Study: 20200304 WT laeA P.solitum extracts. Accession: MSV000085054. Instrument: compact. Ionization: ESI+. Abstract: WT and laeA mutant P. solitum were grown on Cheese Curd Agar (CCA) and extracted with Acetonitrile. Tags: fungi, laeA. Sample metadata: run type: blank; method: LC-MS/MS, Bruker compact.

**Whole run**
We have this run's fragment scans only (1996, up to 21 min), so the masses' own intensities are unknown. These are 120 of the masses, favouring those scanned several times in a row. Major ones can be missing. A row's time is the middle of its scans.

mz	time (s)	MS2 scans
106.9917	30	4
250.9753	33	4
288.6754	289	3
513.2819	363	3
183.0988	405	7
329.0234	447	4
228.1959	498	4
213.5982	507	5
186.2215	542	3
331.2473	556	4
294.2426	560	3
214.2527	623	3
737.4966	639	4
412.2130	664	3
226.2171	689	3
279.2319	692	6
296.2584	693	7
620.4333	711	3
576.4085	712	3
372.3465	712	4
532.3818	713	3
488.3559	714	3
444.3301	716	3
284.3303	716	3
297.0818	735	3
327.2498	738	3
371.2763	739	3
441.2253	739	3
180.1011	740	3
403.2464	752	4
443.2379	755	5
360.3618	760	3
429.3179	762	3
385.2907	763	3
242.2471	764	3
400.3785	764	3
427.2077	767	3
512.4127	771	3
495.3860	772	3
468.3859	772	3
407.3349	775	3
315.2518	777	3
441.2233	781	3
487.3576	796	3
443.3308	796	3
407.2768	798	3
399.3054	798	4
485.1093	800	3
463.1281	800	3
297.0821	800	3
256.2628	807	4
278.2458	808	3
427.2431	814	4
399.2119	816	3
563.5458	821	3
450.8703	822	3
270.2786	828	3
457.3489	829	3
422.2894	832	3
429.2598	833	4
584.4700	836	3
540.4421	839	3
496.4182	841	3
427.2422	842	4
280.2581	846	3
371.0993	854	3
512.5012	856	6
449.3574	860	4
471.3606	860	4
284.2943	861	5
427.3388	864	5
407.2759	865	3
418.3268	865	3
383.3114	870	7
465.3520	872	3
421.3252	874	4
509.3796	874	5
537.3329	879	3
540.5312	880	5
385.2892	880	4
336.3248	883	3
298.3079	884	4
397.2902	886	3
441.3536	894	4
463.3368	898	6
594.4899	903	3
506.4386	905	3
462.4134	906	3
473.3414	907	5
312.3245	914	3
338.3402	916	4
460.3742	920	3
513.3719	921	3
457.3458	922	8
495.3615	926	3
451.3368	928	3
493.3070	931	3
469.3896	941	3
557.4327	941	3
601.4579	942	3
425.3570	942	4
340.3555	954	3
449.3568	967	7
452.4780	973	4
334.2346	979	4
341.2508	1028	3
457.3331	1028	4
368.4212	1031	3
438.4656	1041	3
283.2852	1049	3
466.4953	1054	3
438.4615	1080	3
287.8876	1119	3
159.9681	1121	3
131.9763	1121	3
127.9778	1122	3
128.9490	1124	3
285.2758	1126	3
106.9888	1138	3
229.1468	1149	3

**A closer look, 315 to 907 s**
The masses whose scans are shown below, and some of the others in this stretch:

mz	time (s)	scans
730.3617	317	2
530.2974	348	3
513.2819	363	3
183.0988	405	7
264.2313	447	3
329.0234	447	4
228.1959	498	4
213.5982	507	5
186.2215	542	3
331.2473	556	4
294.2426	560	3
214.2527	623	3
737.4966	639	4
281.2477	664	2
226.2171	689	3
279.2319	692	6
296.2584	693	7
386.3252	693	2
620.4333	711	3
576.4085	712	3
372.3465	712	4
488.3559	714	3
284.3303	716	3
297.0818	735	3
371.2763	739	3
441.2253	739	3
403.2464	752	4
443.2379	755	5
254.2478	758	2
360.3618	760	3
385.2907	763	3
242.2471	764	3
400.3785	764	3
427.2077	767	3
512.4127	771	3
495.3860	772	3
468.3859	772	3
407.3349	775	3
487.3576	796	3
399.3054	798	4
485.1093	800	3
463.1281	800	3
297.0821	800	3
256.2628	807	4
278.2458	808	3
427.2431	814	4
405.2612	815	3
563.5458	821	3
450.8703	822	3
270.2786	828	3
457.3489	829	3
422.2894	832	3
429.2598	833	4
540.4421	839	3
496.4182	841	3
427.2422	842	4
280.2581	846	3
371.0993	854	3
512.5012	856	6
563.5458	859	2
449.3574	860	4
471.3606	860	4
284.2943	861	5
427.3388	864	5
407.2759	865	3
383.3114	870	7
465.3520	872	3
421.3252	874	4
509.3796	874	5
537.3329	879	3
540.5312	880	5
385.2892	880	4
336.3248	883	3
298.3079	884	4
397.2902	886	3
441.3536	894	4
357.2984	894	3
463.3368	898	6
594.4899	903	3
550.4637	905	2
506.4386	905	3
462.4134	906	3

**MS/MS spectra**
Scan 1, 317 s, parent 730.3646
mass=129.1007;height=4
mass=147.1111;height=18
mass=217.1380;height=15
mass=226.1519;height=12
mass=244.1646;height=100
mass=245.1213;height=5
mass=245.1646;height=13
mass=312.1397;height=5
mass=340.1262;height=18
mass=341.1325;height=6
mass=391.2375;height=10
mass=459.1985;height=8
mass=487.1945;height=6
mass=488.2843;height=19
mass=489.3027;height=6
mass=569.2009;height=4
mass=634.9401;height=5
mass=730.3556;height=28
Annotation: Likely formula C35H51N7O8S ([M+H]+, ion C35H52N7O8S+).
Ranked candidates for C35H51N7O8S [M+H]+:
- CSCCC(NC(=O)C1CCC(=O)N1)C(=O)N1CCCC1C(=O)NC(Cc1ccccc1)C(=O)N1CCCC1C(=O)NC(CCCCN)C(=O)O (in silico) 0.23
- other 0.77

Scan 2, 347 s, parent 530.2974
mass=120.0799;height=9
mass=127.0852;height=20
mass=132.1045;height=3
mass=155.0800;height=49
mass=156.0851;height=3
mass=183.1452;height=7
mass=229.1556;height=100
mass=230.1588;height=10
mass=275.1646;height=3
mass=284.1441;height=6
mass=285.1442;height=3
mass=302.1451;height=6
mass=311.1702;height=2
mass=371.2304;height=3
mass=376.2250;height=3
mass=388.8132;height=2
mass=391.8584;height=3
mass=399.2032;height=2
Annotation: Likely formula C27H39N5O6 ([M+H]+, ion C27H40N5O6+).
Ranked candidates for C27H39N5O6 [M+H]+:
- CCC(C)C(NC(=O)C1CCCN1C(=O)C(Cc1ccccc1)NC(=O)C1CCCN1C(=O)CN)C(=O)O 0.49
- CC(C)CC(NC(=O)C1CCCN1C(=O)C(Cc1ccccc1)NC(=O)C1CCCN1C(=O)CN)C(=O)O 0.21
- other 0.30

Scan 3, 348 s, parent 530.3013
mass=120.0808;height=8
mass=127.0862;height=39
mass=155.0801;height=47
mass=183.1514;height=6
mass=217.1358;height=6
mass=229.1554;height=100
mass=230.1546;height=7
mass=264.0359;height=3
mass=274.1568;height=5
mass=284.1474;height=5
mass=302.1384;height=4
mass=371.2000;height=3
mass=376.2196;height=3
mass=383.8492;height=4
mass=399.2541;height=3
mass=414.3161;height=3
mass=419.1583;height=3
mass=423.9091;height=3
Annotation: Likely formula C27H39N5O6 ([M+H]+, ion C27H40N5O6+). Class: Polypeptides.
Ranked candidates for C27H39N5O6 [M+H]+:
- CCC(C)C(NC(=O)C1CCCN1C(=O)C(Cc1ccccc1)NC(=O)C1CCCN1C(=O)CN)C(=O)O 0.49
- CC(C)CC(NC(=O)C1CCCN1C(=O)C(Cc1ccccc1)NC(=O)C1CCCN1C(=O)CN)C(=O)O 0.21
- other 0.30

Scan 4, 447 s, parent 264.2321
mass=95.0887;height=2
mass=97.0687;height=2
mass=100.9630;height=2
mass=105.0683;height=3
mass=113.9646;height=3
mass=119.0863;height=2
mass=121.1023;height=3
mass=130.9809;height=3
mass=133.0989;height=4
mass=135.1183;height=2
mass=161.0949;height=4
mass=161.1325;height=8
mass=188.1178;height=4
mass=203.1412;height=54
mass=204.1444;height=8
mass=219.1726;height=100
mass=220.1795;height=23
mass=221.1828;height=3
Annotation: Composition C17H30NO+; not identified further.

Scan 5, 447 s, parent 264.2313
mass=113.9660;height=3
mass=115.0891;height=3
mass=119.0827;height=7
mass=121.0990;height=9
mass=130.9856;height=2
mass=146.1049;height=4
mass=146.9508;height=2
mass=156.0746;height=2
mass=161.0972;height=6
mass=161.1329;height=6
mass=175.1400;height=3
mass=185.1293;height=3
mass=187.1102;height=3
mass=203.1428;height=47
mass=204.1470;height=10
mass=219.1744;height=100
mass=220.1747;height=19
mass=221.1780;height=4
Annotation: Composition C17H30NO+; not identified further.

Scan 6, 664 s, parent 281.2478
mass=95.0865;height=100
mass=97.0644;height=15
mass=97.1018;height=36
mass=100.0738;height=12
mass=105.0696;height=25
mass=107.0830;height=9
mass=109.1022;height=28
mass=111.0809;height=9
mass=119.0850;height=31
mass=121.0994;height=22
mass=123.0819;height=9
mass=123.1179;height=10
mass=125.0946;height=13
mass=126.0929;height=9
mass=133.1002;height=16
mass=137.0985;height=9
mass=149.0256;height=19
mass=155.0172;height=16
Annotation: Composition C18H33O2+; not identified further.

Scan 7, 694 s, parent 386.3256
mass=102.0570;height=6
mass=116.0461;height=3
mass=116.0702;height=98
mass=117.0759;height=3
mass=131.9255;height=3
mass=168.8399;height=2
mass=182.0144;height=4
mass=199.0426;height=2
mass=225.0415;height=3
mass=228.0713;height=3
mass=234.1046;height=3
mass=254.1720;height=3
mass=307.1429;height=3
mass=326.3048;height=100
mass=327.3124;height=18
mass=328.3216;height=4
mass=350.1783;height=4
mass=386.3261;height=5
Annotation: Composition C22H44NO4+; not identified further.

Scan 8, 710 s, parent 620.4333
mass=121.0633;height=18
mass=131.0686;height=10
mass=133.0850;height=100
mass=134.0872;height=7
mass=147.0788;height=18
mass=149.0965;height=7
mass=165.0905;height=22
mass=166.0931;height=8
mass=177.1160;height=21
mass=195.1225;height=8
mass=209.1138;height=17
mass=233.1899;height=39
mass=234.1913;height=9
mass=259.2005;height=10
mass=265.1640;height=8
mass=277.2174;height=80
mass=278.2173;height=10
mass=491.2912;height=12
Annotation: Composition C32H62NO10+; not identified further. Class: Benzene and substituted derivatives.

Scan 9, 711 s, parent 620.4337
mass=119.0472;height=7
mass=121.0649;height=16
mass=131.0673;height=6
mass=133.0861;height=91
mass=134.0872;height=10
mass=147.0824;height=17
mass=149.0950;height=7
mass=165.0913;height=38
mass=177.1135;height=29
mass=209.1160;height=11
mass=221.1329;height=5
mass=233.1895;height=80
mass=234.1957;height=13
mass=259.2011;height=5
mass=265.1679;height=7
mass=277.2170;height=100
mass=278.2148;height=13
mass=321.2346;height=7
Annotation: Likely formula C32H58O10 ([M+NH4]+, ion C32H62NO10+). Class: Benzene and substituted derivatives.
Ranked candidates for C32H58O10 [M+NH4]+:
- Igepal CA, CC(C)(C)CC(C)(C)c1ccc(OCCOCCOCCOCCOCCOCCOCCOCCOCCO)cc1 0.44
- CCCCCCCCc1ccc(OCCOCCOCCOCCOCCOCCOCCOCCOCCO)cc1 0.14
- other 0.42

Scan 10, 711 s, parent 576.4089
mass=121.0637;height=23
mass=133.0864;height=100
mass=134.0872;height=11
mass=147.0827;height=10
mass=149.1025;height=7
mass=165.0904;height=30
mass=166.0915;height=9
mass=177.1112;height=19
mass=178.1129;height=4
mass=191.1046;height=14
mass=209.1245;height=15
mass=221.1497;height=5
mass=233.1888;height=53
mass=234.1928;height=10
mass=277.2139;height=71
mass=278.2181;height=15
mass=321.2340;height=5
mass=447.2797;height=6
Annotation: Likely formula C30H54O9 ([M+NH4]+, ion C30H58NO9+).
Ranked candidates for C30H54O9 [M+NH4]+:
- Anapoe-X-114, CC(C)(C)CC(C)(C)c1ccc(OCCOCCOCCOCCOCCOCCOCCOCCO)cc1 0.47
- CCCCCCCCc1ccc(OCCOCCOCCOCCOCCOCCOCCOCCO)cc1 0.08
- other 0.45

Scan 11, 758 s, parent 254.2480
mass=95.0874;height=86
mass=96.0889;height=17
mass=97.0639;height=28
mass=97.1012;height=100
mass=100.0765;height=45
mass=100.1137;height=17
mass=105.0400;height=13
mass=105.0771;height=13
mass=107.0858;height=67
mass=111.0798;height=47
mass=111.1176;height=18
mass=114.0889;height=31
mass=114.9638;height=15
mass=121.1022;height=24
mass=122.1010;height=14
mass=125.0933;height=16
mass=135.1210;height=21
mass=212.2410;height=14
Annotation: Composition C16H32NO+; not identified further.

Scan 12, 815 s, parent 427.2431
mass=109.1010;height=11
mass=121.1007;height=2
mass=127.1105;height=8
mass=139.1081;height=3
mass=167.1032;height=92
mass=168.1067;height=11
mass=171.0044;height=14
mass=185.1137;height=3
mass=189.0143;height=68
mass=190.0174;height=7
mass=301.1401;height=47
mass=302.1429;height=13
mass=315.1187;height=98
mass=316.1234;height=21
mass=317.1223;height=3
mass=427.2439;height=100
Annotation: Likely formula C24H36O5 ([M+Na]+, ion C24H36NaO5+). Class: Benzene and substituted derivatives.
Ranked candidates for C24H36O5 [M+Na]+:
- CCCCC(CC)COC(=O)c1ccccc1C(=O)OCC(CC)CCC(C)=O (in silico) 0.08
- 2-O-octanoyl 1-O-octyl benzene-1,2-dicarboxylate, CCCCCCCCOC(=O)c1ccccc1C(=O)OC(=O)CCCCCCC 0.05
- other 0.87

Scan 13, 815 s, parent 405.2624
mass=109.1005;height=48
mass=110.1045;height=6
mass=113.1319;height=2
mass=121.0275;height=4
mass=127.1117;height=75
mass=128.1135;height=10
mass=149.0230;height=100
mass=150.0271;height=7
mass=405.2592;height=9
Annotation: Likely formula C24H36O5 ([M+H]+, ion C24H37O5+).

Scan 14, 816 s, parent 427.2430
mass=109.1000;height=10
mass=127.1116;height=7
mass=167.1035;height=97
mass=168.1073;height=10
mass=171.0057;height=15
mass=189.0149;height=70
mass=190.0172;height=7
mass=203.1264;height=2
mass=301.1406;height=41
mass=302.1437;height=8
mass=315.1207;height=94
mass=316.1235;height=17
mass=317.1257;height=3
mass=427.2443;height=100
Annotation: Likely formula C24H36O5 ([M+Na]+, ion C24H36NaO5+).
Ranked candidates for C24H36O5 [M+Na]+:
- CCCCC(CC)COC(=O)c1ccccc1C(=O)OCC(CC)CCC(C)=O (in silico) 0.08
- 2-O-octanoyl 1-O-octyl benzene-1,2-dicarboxylate, CCCCCCCCOC(=O)c1ccccc1C(=O)OC(=O)CCCCCCC 0.05
- other 0.87

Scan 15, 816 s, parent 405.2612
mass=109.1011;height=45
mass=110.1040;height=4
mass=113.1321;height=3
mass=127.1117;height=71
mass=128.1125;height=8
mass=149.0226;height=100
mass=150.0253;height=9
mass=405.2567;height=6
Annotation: Likely formula C24H36O5 ([M+H]+, ion C24H37O5+).

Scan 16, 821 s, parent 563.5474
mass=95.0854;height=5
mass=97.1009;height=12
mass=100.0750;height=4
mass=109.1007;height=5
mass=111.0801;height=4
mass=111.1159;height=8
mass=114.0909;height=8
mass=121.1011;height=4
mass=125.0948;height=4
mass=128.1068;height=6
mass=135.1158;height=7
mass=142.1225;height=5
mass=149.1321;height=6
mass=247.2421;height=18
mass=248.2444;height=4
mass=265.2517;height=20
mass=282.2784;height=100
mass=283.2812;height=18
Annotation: Composition C36H71N2O2+; not identified further.

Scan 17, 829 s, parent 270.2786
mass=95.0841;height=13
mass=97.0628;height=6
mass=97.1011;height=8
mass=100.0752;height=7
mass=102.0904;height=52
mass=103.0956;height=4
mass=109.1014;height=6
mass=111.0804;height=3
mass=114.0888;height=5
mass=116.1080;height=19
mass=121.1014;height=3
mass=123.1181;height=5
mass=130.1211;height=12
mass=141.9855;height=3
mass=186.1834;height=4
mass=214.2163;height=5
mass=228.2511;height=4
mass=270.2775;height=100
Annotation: Likely formula C17H35NO ([M+H]+, ion C17H36NO+).

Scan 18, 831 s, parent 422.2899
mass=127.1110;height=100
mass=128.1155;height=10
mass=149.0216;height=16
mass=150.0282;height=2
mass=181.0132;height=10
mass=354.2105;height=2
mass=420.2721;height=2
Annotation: Likely formula C24H36O5 ([M+NH4]+, ion C24H40NO5+). This ion alone may not settle the call.

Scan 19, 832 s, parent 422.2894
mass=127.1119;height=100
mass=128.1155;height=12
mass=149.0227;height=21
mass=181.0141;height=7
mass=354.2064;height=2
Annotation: Likely formula C24H36O5 ([M+NH4]+, ion C24H40NO5+). This ion alone may not settle the call.

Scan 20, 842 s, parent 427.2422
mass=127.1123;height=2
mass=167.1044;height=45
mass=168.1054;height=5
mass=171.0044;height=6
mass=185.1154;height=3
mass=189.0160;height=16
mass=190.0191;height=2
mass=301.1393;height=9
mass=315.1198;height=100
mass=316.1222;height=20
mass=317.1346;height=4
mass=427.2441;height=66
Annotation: Likely formula C24H36O5 ([M+Na]+, ion C24H36NaO5+). Class: Benzene and substituted derivatives.
Ranked candidates for C24H36O5 [M+Na]+:
- CCCCC(CC)COC(=O)c1ccccc1C(=O)OCC(CC)CCC(C)=O (in silico) 0.08
- 2-O-octanoyl 1-O-octyl benzene-1,2-dicarboxylate, CCCCCCCCOC(=O)c1ccccc1C(=O)OC(=O)CCCCCCC 0.05
- other 0.87

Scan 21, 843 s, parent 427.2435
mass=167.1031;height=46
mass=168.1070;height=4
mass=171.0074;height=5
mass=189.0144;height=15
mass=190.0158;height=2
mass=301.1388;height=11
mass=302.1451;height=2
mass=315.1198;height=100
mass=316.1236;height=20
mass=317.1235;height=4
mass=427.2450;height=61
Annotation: Likely formula C24H36O5 ([M+Na]+, ion C24H36NaO5+).
Ranked candidates for C24H36O5 [M+Na]+:
- CCCCC(CC)COC(=O)c1ccccc1C(=O)OCC(CC)CCC(C)=O (in silico) 0.08
- 2-O-octanoyl 1-O-octyl benzene-1,2-dicarboxylate, CCCCCCCCOC(=O)c1ccccc1C(=O)OC(=O)CCCCCCC 0.05
- other 0.87

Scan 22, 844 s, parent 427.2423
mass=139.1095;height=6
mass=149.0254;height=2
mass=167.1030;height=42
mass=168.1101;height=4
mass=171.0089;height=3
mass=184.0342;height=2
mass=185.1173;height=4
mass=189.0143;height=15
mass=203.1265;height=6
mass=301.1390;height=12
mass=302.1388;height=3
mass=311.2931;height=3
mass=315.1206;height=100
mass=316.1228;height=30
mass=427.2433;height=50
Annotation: Likely formula C24H36O5 ([M+Na]+, ion C24H36NaO5+). Class: Benzene and substituted derivatives.
Ranked candidates for C24H36O5 [M+Na]+:
- CCCCC(CC)COC(=O)c1ccccc1C(=O)OCC(CC)CCC(C)=O (in silico) 0.08
- 2-O-octanoyl 1-O-octyl benzene-1,2-dicarboxylate, CCCCCCCCOC(=O)c1ccccc1C(=O)OC(=O)CCCCCCC 0.05
- other 0.87

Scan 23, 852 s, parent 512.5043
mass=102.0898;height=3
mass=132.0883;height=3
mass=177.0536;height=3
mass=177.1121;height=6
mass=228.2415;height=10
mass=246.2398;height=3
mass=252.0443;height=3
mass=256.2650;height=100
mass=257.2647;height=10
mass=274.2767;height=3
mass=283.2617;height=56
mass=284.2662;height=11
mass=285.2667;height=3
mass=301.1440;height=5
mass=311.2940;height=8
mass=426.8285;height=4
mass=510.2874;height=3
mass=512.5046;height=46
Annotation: Composition C32H66NO3+; not identified further.

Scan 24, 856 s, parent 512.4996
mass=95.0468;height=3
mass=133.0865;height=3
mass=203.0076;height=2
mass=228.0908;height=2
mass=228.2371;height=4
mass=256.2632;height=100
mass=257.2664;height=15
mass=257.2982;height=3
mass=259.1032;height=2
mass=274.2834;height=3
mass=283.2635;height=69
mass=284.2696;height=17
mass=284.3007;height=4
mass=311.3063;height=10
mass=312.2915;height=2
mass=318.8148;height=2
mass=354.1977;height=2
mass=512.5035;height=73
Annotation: Composition C32H66NO3+; not identified further.

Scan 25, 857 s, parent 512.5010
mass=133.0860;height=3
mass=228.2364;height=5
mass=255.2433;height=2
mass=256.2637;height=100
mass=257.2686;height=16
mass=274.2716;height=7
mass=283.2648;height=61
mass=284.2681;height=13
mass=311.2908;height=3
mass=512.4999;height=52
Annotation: Composition C32H66NO3+; not identified further.

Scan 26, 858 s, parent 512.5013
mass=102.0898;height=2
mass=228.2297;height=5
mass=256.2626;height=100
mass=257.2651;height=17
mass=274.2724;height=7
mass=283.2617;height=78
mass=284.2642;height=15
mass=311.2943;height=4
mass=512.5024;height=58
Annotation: Composition C32H66NO3+; not identified further.

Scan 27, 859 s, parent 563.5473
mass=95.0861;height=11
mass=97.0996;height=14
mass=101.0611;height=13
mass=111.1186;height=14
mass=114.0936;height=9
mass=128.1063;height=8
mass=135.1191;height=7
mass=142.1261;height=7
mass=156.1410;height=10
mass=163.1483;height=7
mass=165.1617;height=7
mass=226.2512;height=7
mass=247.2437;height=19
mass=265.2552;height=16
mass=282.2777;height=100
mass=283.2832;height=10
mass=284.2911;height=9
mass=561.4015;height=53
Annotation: Composition C36H71N2O2+; not identified further.

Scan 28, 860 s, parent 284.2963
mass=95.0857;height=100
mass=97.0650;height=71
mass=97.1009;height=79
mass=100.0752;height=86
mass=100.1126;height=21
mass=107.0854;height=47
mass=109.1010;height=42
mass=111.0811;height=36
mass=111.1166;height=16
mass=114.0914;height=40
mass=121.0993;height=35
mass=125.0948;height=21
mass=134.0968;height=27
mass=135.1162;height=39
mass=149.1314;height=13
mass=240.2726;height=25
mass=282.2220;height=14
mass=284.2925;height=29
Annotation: Likely formula C18H37NO ([M+H]+, ion C18H38NO+).

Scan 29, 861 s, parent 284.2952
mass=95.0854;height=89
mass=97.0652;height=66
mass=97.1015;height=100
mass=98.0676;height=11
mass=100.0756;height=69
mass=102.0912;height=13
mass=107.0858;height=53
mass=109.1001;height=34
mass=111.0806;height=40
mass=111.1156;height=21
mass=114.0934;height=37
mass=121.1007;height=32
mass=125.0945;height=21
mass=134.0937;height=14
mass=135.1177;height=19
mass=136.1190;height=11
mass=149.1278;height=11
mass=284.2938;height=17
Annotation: Likely formula C18H37NO ([M+H]+, ion C18H38NO+).

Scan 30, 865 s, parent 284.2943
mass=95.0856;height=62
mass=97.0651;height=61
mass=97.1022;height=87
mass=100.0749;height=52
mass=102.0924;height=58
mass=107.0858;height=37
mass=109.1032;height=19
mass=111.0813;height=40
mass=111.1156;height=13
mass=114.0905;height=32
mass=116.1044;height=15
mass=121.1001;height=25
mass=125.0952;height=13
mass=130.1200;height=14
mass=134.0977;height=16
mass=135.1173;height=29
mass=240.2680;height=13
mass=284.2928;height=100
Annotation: Likely formula C18H37NO ([M+H]+, ion C18H38NO+).

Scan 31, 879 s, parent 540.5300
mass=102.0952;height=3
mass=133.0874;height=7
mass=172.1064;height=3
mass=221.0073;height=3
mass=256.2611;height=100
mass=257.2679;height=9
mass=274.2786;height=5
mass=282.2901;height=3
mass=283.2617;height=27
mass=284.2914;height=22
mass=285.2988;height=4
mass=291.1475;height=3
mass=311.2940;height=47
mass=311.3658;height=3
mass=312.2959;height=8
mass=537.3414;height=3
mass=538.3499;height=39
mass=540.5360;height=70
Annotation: Composition C34H70NO3+; not identified further.

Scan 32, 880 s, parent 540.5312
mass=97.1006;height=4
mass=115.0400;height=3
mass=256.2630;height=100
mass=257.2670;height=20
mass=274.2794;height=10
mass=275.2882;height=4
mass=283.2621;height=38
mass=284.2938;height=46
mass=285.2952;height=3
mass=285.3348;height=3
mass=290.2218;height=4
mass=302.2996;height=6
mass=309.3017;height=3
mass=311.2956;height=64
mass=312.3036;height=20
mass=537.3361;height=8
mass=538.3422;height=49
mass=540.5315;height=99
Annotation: Composition C34H70NO3+; not identified further.

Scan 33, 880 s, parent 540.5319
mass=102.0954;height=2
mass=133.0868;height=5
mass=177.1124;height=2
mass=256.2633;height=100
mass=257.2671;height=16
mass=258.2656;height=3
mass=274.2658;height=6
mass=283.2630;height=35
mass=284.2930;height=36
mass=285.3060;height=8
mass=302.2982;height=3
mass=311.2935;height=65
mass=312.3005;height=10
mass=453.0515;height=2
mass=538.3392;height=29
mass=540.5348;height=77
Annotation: Composition C34H70NO3+; not identified further.

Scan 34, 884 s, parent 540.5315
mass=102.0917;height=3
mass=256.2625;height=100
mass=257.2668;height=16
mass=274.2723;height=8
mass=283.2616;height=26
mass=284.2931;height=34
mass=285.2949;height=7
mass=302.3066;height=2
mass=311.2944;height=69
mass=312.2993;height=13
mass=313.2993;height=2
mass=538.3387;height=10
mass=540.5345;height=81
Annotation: Composition C34H70NO3+; not identified further.

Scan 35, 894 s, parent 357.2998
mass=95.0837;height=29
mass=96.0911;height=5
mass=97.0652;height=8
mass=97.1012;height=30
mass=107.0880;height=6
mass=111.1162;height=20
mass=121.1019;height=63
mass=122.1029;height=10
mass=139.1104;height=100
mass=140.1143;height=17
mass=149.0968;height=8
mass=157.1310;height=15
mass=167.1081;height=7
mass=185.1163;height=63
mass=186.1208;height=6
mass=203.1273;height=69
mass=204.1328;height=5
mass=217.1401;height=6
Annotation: Likely formula C21H40O4 ([M+H]+, ion C21H41O4+).

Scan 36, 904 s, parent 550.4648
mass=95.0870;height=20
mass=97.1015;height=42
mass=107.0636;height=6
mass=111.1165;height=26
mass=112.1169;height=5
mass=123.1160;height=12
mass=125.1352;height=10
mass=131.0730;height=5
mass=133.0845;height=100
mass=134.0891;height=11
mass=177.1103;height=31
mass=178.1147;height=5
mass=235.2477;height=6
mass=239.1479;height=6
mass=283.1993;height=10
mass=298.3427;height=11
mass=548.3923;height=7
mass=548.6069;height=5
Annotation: Likely formula C30H60O7 ([M+NH4]+, ion C30H64NO7+).
Ranked candidates for C30H60O7 [M+NH4]+:
- CCCCCCCCC=CCCCCCCCCOCCOCCOCCOCCOCCOCCO 0.48
- other 0.52

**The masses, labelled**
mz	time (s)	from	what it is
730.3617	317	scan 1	probably C35H51N7O8S [M+H]+
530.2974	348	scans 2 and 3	probably C27H39N5O6 [M+H]+
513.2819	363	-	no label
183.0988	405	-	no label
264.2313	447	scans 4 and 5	C17H30NO+
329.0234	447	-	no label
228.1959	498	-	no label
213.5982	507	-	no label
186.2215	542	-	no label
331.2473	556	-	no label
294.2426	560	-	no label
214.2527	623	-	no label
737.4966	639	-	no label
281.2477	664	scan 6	C18H33O2+
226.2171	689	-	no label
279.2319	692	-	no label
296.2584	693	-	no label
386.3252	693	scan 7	C22H44NO4+
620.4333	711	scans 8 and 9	probably C32H58O10 [M+NH4]+, in a PEG-type series, so probably a contaminant
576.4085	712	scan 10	probably C30H54O9 [M+NH4]+, in a PEG-type series, so probably a contaminant
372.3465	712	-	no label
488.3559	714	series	probably a PEG-type polymer or detergent, in a series with steps of C2H4O
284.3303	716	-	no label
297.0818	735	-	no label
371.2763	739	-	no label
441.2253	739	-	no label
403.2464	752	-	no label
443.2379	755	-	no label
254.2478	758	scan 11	C16H32NO+
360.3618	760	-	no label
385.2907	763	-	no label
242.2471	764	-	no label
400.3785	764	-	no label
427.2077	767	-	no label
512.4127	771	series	probably a PEG-type polymer or detergent, in a series with steps of C2H4O
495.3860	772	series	probably a PEG-type polymer or detergent, in a series with steps of C2H4O
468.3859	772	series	probably a PEG-type polymer or detergent, in a series with steps of C2H4O
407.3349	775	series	probably a PEG-type polymer or detergent, in a series with steps of C2H4O
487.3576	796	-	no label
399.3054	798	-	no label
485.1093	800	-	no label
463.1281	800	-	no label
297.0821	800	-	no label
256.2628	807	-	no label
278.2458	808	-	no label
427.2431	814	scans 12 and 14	probably C24H36O5 [M+Na]+
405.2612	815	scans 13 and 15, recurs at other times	probably C24H36O5 [M+H]+ (perhaps background, or a peak's tail)
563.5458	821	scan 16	C36H71N2O2+
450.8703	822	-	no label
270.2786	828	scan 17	probably C17H35NO [M+H]+
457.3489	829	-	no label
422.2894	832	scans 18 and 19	probably C24H36O5 [M+NH4]+
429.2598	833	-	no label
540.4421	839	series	probably a PEG-type polymer or detergent, in a series with steps of C2H4O
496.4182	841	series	probably a PEG-type polymer or detergent, in a series with steps of C2H4O
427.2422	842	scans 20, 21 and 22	probably C24H36O5 [M+Na]+
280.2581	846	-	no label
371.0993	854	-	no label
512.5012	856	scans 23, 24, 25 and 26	C32H66NO3+
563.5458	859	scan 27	C36H71N2O2+
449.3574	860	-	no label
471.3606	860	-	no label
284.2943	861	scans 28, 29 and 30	probably C18H37NO [M+H]+
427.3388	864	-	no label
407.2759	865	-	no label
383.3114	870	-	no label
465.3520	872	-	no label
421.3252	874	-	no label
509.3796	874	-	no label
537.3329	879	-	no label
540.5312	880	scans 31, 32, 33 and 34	C34H70NO3+
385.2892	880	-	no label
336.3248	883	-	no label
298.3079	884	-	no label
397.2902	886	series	probably a PEG-type polymer or detergent, in a series with steps of C2H4O
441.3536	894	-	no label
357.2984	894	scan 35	probably C21H40O4 [M+H]+
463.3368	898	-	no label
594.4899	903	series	probably a PEG-type polymer or detergent, in a series with steps of C2H4O
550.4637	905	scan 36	probably C30H60O7 [M+NH4]+, in a PEG-type series, so probably a contaminant
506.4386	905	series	probably a PEG-type polymer or detergent, in a series with steps of C2H4O
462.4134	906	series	probably a PEG-type polymer or detergent, in a series with steps of C2H4O